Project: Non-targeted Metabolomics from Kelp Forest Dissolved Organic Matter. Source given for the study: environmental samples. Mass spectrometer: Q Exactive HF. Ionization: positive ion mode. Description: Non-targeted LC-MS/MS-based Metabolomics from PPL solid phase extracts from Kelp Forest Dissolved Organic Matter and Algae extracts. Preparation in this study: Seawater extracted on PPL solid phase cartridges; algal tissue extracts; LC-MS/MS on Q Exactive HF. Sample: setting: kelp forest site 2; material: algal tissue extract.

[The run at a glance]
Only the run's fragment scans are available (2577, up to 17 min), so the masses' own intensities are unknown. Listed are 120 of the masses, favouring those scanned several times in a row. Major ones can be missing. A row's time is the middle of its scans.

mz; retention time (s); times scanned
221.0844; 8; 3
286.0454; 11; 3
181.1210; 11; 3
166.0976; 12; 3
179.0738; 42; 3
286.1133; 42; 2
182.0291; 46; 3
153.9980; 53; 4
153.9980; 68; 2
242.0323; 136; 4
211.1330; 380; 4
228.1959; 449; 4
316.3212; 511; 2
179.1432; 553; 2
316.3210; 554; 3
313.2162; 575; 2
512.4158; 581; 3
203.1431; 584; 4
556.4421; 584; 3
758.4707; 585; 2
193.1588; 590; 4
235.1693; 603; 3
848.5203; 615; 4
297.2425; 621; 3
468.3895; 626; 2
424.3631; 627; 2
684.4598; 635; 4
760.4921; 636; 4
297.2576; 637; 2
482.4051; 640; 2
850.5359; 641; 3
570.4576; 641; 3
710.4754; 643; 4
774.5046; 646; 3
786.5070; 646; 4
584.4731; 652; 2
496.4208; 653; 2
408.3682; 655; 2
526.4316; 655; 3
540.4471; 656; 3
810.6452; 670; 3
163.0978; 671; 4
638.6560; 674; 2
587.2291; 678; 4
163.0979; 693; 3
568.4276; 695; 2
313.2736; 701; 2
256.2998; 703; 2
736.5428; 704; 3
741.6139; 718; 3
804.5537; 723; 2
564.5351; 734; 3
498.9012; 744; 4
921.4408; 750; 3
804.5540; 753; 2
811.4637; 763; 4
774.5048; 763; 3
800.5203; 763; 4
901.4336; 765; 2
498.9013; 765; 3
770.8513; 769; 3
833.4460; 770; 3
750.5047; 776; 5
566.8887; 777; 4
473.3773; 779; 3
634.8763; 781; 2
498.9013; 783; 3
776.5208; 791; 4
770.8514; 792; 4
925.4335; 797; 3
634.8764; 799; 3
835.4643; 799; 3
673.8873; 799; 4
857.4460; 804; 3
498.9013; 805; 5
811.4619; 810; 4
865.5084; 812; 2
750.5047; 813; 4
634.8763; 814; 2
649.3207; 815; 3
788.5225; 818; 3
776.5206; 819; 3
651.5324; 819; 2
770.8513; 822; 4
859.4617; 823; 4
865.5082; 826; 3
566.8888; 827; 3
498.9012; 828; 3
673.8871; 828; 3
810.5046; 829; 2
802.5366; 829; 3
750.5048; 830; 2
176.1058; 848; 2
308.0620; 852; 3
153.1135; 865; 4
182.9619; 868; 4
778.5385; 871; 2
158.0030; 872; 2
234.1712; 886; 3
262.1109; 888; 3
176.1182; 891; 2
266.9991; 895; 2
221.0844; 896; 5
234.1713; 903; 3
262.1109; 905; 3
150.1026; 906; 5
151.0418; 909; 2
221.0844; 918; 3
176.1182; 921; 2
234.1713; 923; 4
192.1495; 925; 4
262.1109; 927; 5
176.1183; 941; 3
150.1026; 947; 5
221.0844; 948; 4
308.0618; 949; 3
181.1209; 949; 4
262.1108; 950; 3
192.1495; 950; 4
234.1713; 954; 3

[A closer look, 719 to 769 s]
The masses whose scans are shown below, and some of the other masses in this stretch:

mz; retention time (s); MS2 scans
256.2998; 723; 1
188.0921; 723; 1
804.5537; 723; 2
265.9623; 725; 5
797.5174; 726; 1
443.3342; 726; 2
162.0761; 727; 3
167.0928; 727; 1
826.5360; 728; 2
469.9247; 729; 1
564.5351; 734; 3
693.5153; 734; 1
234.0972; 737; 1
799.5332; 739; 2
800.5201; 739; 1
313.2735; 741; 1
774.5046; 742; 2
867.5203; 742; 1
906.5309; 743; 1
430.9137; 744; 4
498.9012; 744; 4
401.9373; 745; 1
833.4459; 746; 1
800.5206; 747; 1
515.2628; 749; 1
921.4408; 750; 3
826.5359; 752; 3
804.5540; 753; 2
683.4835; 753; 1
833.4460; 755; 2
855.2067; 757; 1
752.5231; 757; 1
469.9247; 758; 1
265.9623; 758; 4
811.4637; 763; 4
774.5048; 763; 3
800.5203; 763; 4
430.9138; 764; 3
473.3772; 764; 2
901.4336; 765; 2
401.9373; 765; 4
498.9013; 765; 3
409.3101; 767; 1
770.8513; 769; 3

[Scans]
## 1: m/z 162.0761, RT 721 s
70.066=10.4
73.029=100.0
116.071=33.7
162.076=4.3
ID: Composition C6H12NO4+; not identified further.
Peak assignments: 70.066: C4H8N+ (C2H4O4 lost) | 73.029: C3H5O2+ (C3H7NO2 lost) | 116.071: C5H10NO2+ (CH2O2 lost) | 162.076: C6H12NO4+ (precursor)

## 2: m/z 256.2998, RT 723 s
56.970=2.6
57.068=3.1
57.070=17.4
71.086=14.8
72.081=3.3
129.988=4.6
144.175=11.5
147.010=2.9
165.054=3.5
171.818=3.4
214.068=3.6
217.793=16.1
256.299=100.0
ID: Composition C17H38N+; not identified further.
Peak assignments: 57.070: C4H9+ (C13H29N lost) | 71.086: C5H11+ (C12H27N lost) | 72.081: C4H10N+ (C13H28 lost) | 144.175: C9H22N+ (C8H16 lost) | 256.299: C17H38N+ (precursor)

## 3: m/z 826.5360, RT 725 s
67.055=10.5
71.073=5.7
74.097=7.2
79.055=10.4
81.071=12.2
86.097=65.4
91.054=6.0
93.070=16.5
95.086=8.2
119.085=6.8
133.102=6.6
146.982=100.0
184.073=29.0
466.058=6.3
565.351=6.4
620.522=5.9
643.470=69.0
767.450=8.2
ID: Likely formula C46H78NO8P ([M+Na]+, ion C46H78NNaO8P+). Likely class: Glycerophospholipids.
Peak assignments: 67.055: C5H7+ | 74.097: C4H12N+ | 79.055: C6H7+ | 81.071: C6H9+ | 86.097: C5H12N+ | 91.054: C7H7+ | 93.070: C7H9+ | 95.086: C7H11+ | 119.085: C9H11+ | 133.102: C10H13+ | 146.982: C2H5NaO4P+ | 620.522: C45H66N+

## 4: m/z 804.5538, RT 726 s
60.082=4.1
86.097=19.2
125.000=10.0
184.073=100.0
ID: phosphatidylcholine; PC 38:7; C46H78NO8P; [M+H]+.
Peak assignments: 60.082: C3H10N+ | 86.097: C5H12N+ | 125.000: C2H6O4P+ | 184.073: C5H15NO4P+

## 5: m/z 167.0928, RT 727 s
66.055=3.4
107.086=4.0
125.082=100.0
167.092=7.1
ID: Likely formula C7H10N4O ([M+H]+, ion C7H11N4O+).
Peak assignments: 125.082: C5H9N4+ (C2H2O lost) | 167.092: C7H11N4O+ (precursor)
Structure candidates for C7H10N4O [M+H]+, most likely first: 0.11 CC(=O)Nc1ncc(C)c(N)n1 (in silico) | 0.07 CC(=O)Nc1nnc(C)c(C)n1 (in silico) | 0.82 something else

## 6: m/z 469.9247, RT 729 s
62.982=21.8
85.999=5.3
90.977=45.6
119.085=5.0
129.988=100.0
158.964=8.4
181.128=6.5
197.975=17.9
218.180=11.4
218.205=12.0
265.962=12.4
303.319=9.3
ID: Reads as inorganic or metal-containing ion.

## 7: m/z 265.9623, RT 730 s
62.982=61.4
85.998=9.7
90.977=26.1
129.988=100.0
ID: Reads as inorganic or metal-containing ion.

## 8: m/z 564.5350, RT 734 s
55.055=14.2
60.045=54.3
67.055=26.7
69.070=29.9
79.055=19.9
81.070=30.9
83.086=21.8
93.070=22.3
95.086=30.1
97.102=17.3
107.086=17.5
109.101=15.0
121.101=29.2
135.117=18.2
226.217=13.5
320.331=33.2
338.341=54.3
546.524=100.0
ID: Composition C36H70NO3+; not identified further. Likely class: Sphingolipids.
Peak assignments: 55.055: C4H7+ | 60.045: C2H6NO+ | 67.055: C5H7+ | 69.070: C5H9+ | 79.055: C6H7+ | 81.070: C6H9+ | 83.086: C6H11+ | 93.070: C7H9+ | 95.086: C7H11+ | 97.102: C7H13+ | 107.086: C8H11+ | 109.101: C8H13+ | 121.101: C9H13+ | 135.117: C10H15+ | 226.217: C14H28NO+

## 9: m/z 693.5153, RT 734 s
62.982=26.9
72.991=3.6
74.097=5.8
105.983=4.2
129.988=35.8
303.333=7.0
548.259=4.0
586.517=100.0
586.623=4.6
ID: Reads as inorganic or metal-containing ion.

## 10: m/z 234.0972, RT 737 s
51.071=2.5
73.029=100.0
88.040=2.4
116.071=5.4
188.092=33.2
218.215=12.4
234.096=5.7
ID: Composition C9H16NO6+; not identified further. Likely class: Carboxylic acids and derivatives.
Peak assignments: 73.029: C3H5O2+ (C6H11NO4 lost) | 116.071: C5H10NO2+ (C4H6O4 lost) | 188.092: C8H14NO4+ (CH2O2 lost) | 234.096: C9H16NO6+ (precursor)
Structure candidates for C9H15NO6 [M+H]+, most likely first: 0.42 2-[bis(2-formyloxyethyl)amino]ethyl formate, O=COCCN(CCOC=O)CCOC=O | 0.05 3-[bis(2-formyloxyethyl)amino]propanoic acid, O=COCCN(CCOC=O)CCC(=O)O | 0.04 3-[bis(2-carboxyethyl)amino]propanoic acid, O=C(O)CCN(CCC(=O)O)CCC(=O)O | 0.49 something else

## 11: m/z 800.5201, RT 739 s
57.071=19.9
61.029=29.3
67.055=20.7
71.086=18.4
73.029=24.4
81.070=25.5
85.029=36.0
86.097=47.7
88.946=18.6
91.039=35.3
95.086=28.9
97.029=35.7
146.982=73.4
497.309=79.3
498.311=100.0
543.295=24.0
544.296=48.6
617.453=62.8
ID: Ion formula probably C44H76NNaO8P+. This scan alone may not settle the call.
Peak assignments: 57.071: C4H9+ | 61.029: C2H5O2+ | 67.055: C5H7+ | 71.086: C5H11+ | 73.029: C3H5O2+ | 81.070: C6H9+ | 85.029: C4H5O2+ | 86.097: C5H12N+ | 91.039: C3H7O3+ | 95.086: C7H11+ | 97.029: C5H5O2+ | 146.982: C2H5NaO4P+ | 498.311: C28H46NNaO3P+ | 617.453: C32H67NaO7P+ (C12H9NO lost)

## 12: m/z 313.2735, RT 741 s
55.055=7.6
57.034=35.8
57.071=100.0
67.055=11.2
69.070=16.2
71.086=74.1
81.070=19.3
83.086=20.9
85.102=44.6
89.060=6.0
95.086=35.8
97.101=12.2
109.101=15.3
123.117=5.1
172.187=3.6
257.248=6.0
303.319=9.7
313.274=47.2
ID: Likely the lipid MG 16:0 (C19H38O4, [M+H-H2O]+).
Peak assignments: 55.055: C4H7+ | 57.034: C3H5O+ | 57.071: C4H9+ | 67.055: C5H7+ | 69.070: C5H9+ | 71.086: C5H11+ | 81.070: C6H9+ | 83.086: C6H11+ | 85.102: C6H13+ | 95.086: C7H11+ | 97.101: C7H13+ | 109.101: C8H13+ | 123.117: C9H15+ (C10H22O3 lost) | 257.248: C16H33O2+ (C3H4O lost) | 313.274: C19H37O3+ (precursor)

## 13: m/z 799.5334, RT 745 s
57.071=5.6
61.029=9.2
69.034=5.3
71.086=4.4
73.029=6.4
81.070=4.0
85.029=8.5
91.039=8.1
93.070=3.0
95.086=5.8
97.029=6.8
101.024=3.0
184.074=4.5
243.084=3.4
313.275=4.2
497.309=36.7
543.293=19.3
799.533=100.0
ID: Likely formula C45H76O10 ([M+Na]+, ion C45H76NaO10+).
Peak assignments: 57.071: C4H9+ | 61.029: C2H5O2+ | 69.034: C4H5O+ | 71.086: C5H11+ | 73.029: C3H5O2+ | 81.070: C6H9+ | 85.029: C4H5O2+ | 91.039: C3H7O3+ | 93.070: C7H9+ | 95.086: C7H11+ | 97.029: C5H5O2+ | 101.024: C4H5O3+ | 243.084: C9H16NaO6+ | 313.275: C19H37O3+ | 497.309: C25H46NaO8+ | 543.293: C29H44NaO8+ | 799.533: C45H76NaO10+ (precursor)

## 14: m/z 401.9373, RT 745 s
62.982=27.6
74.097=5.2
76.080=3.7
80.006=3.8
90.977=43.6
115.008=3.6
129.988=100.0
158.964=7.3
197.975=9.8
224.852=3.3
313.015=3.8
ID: Reads as inorganic or metal-containing ion.

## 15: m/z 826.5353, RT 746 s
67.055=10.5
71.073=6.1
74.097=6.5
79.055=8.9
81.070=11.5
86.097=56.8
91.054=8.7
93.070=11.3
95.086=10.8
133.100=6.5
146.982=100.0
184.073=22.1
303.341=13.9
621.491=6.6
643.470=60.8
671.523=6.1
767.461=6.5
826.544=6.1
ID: Likely formula C46H78NO8P ([M+Na]+, ion C46H78NNaO8P+). Likely class: Glycerophospholipids.
Peak assignments: 67.055: C5H7+ | 74.097: C4H12N+ | 79.055: C6H7+ | 81.070: C6H9+ | 86.097: C5H12N+ | 91.054: C7H7+ | 93.070: C7H9+ | 95.086: C7H11+ | 146.982: C2H5NaO4P+ | 621.491: C41H65O4+ | 826.544: C46H78NNaO8P+ (precursor)

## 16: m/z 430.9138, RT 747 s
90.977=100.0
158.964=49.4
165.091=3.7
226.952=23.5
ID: Reads as salt cluster ion.

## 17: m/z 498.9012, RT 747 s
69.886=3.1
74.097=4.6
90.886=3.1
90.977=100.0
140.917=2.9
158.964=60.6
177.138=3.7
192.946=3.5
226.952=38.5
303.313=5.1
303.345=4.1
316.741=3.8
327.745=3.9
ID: Reads as salt cluster ion.

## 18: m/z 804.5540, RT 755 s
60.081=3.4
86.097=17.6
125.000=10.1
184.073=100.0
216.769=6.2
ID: phosphatidylcholine; PC 38:7; C46H78NO8P; [M+H]+.
Peak assignments: 86.097: C5H12N+ | 125.000: C2H6O4P+ | 184.073: C5H15NO4P+

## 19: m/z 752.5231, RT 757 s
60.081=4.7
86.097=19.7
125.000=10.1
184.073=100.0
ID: Fragments are those of a phosphatidylcholine. Mass fits PC 34:5, C42H74NO8P, as [M+H]+.
Peak assignments: 60.081: C3H10N+ | 86.097: C5H12N+ | 125.000: C2H6O4P+ | 184.073: C5H15NO4P+

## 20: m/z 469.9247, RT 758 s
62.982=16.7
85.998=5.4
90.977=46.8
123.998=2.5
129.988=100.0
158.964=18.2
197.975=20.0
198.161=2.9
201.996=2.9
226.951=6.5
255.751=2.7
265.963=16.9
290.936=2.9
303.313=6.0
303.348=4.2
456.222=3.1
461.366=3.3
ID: Reads as inorganic or metal-containing ion.

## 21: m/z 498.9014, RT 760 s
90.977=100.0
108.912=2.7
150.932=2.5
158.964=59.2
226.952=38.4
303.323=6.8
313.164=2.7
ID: Reads as salt cluster ion.

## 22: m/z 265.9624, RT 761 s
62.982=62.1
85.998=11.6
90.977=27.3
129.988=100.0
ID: Reads as inorganic or metal-containing ion.

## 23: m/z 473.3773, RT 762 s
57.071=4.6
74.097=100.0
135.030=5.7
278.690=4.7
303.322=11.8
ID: Candidate ion formulas, none certain: C26H53N2O3S+ 0.13. Low-mass fragments fit 74.097 C4H12N+.

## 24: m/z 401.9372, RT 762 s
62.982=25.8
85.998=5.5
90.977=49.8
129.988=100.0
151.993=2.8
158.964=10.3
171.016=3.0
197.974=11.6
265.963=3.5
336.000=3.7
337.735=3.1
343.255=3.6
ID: Reads as inorganic or metal-containing ion.

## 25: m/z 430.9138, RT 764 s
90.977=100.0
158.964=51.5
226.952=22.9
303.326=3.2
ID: Reads as salt cluster ion.

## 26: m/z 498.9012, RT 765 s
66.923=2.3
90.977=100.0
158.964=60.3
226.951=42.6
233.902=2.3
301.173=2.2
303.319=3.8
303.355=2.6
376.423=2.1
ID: Reads as salt cluster ion.

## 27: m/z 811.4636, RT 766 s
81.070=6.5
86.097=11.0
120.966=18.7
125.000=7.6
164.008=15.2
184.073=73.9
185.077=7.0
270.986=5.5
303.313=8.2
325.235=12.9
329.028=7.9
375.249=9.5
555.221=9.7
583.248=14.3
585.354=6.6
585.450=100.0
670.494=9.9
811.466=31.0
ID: Low-mass fragments fit 86.097 C5H12N+, 81.070 C6H9+.

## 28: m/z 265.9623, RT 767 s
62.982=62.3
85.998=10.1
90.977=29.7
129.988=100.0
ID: Reads as inorganic or metal-containing ion.

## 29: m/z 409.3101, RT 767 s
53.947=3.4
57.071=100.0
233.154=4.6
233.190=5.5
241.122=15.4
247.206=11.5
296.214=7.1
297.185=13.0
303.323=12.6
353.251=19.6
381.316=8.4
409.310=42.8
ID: Likely formula C28H40O2 ([M+H]+, ion C28H41O2+).
Peak assignments: 57.071: C4H9+ | 233.154: C15H21O2+ (C13H20 lost) | 233.190: C16H25O+ (C12H16O lost) | 247.206: C17H27O+ (C11H14O lost) | 297.185: C20H25O2+ (C8H16 lost) | 381.316: C27H41O+ (CO lost) | 409.310: C28H41O2+ (precursor)
Structure candidates for C28H40O2 [M+H]+, most likely first: 0.48 CC(C)(C)C1=CC(=C2C=C(C(C)(C)C)C(=O)C(C(C)(C)C)=C2)C=C(C(C)(C)C)C1=O | 0.08 CC(C)(C)C1=CC(=C2C=C(C(C)(C)C)C=C(C(C)(C)C)C2=O)C(=O)C(C(C)(C)C)=C1 | 0.05 CC(C)(C)C1=CC(=O)C=C(C(C)(C)C)C1=C1C(C(C)(C)C)=CC(=O)C=C1C(C)(C)C | 0.05 CC(C)(C)C1=CC(=C2C=C(C(C)(C)C)C(=O)C(C(C)(C)C)=C2)C(=O)C(C(C)(C)C)=C1 | 0.04 CC(C)CC1=CC(=C2C=C(C(C)(C)C)C(=O)C(C(C)(C)C)=C2)C=C(CC(C)C)C1=O | 0.30 something else

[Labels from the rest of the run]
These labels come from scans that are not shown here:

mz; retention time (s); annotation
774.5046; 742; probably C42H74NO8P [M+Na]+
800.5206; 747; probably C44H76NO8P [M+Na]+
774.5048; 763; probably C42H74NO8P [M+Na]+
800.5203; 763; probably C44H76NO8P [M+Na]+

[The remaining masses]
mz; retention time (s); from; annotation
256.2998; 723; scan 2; C17H38N+
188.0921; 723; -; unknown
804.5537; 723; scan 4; PC 38:7, C46H78NO8P [M+H]+
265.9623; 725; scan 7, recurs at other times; probably an inorganic or metal-containing ion (perhaps background, or a peak's tail)
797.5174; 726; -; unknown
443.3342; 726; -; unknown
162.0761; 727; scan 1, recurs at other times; C6H12NO4+ (perhaps background, or a peak's tail)
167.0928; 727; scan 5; probably C7H10N4O [M+H]+
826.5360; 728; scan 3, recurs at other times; probably C46H78NO8P [M+Na]+ (perhaps background, or a peak's tail)
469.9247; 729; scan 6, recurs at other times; probably an inorganic or metal-containing ion (perhaps background, or a peak's tail)
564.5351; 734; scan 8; C36H70NO3+
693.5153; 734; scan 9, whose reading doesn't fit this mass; unknown
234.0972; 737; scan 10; C9H16NO6+
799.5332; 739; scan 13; probably C45H76O10 [M+Na]+
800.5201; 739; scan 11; tentatively C44H76NNaO8P+
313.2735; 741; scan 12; likely MG 16:0, C19H38O4 [M+H-H2O]+
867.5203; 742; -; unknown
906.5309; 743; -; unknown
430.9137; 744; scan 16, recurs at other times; probably a salt cluster ion (perhaps background, or a peak's tail)
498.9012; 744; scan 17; probably a salt cluster ion
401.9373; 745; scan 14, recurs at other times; probably an inorganic or metal-containing ion (perhaps background, or a peak's tail)
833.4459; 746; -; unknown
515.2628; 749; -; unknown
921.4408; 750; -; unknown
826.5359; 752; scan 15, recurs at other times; probably C46H78NO8P [M+Na]+ (perhaps background, or a peak's tail)
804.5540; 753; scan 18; PC 38:7, C46H78NO8P [M+H]+
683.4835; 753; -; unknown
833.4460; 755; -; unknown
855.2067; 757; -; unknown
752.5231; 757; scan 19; PC 34:5, C42H74NO8P [M+H]+
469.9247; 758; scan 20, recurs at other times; probably an inorganic or metal-containing ion (perhaps background, or a peak's tail)
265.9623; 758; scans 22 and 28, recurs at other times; probably an inorganic or metal-containing ion (perhaps background, or a peak's tail)
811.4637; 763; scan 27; unknown
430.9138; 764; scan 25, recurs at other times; probably a salt cluster ion (perhaps background, or a peak's tail)
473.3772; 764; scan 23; unknown
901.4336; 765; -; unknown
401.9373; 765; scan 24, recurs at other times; probably an inorganic or metal-containing ion (perhaps background, or a peak's tail)
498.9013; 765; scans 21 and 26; probably a salt cluster ion
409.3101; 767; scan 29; probably C28H40O2 [M+H]+
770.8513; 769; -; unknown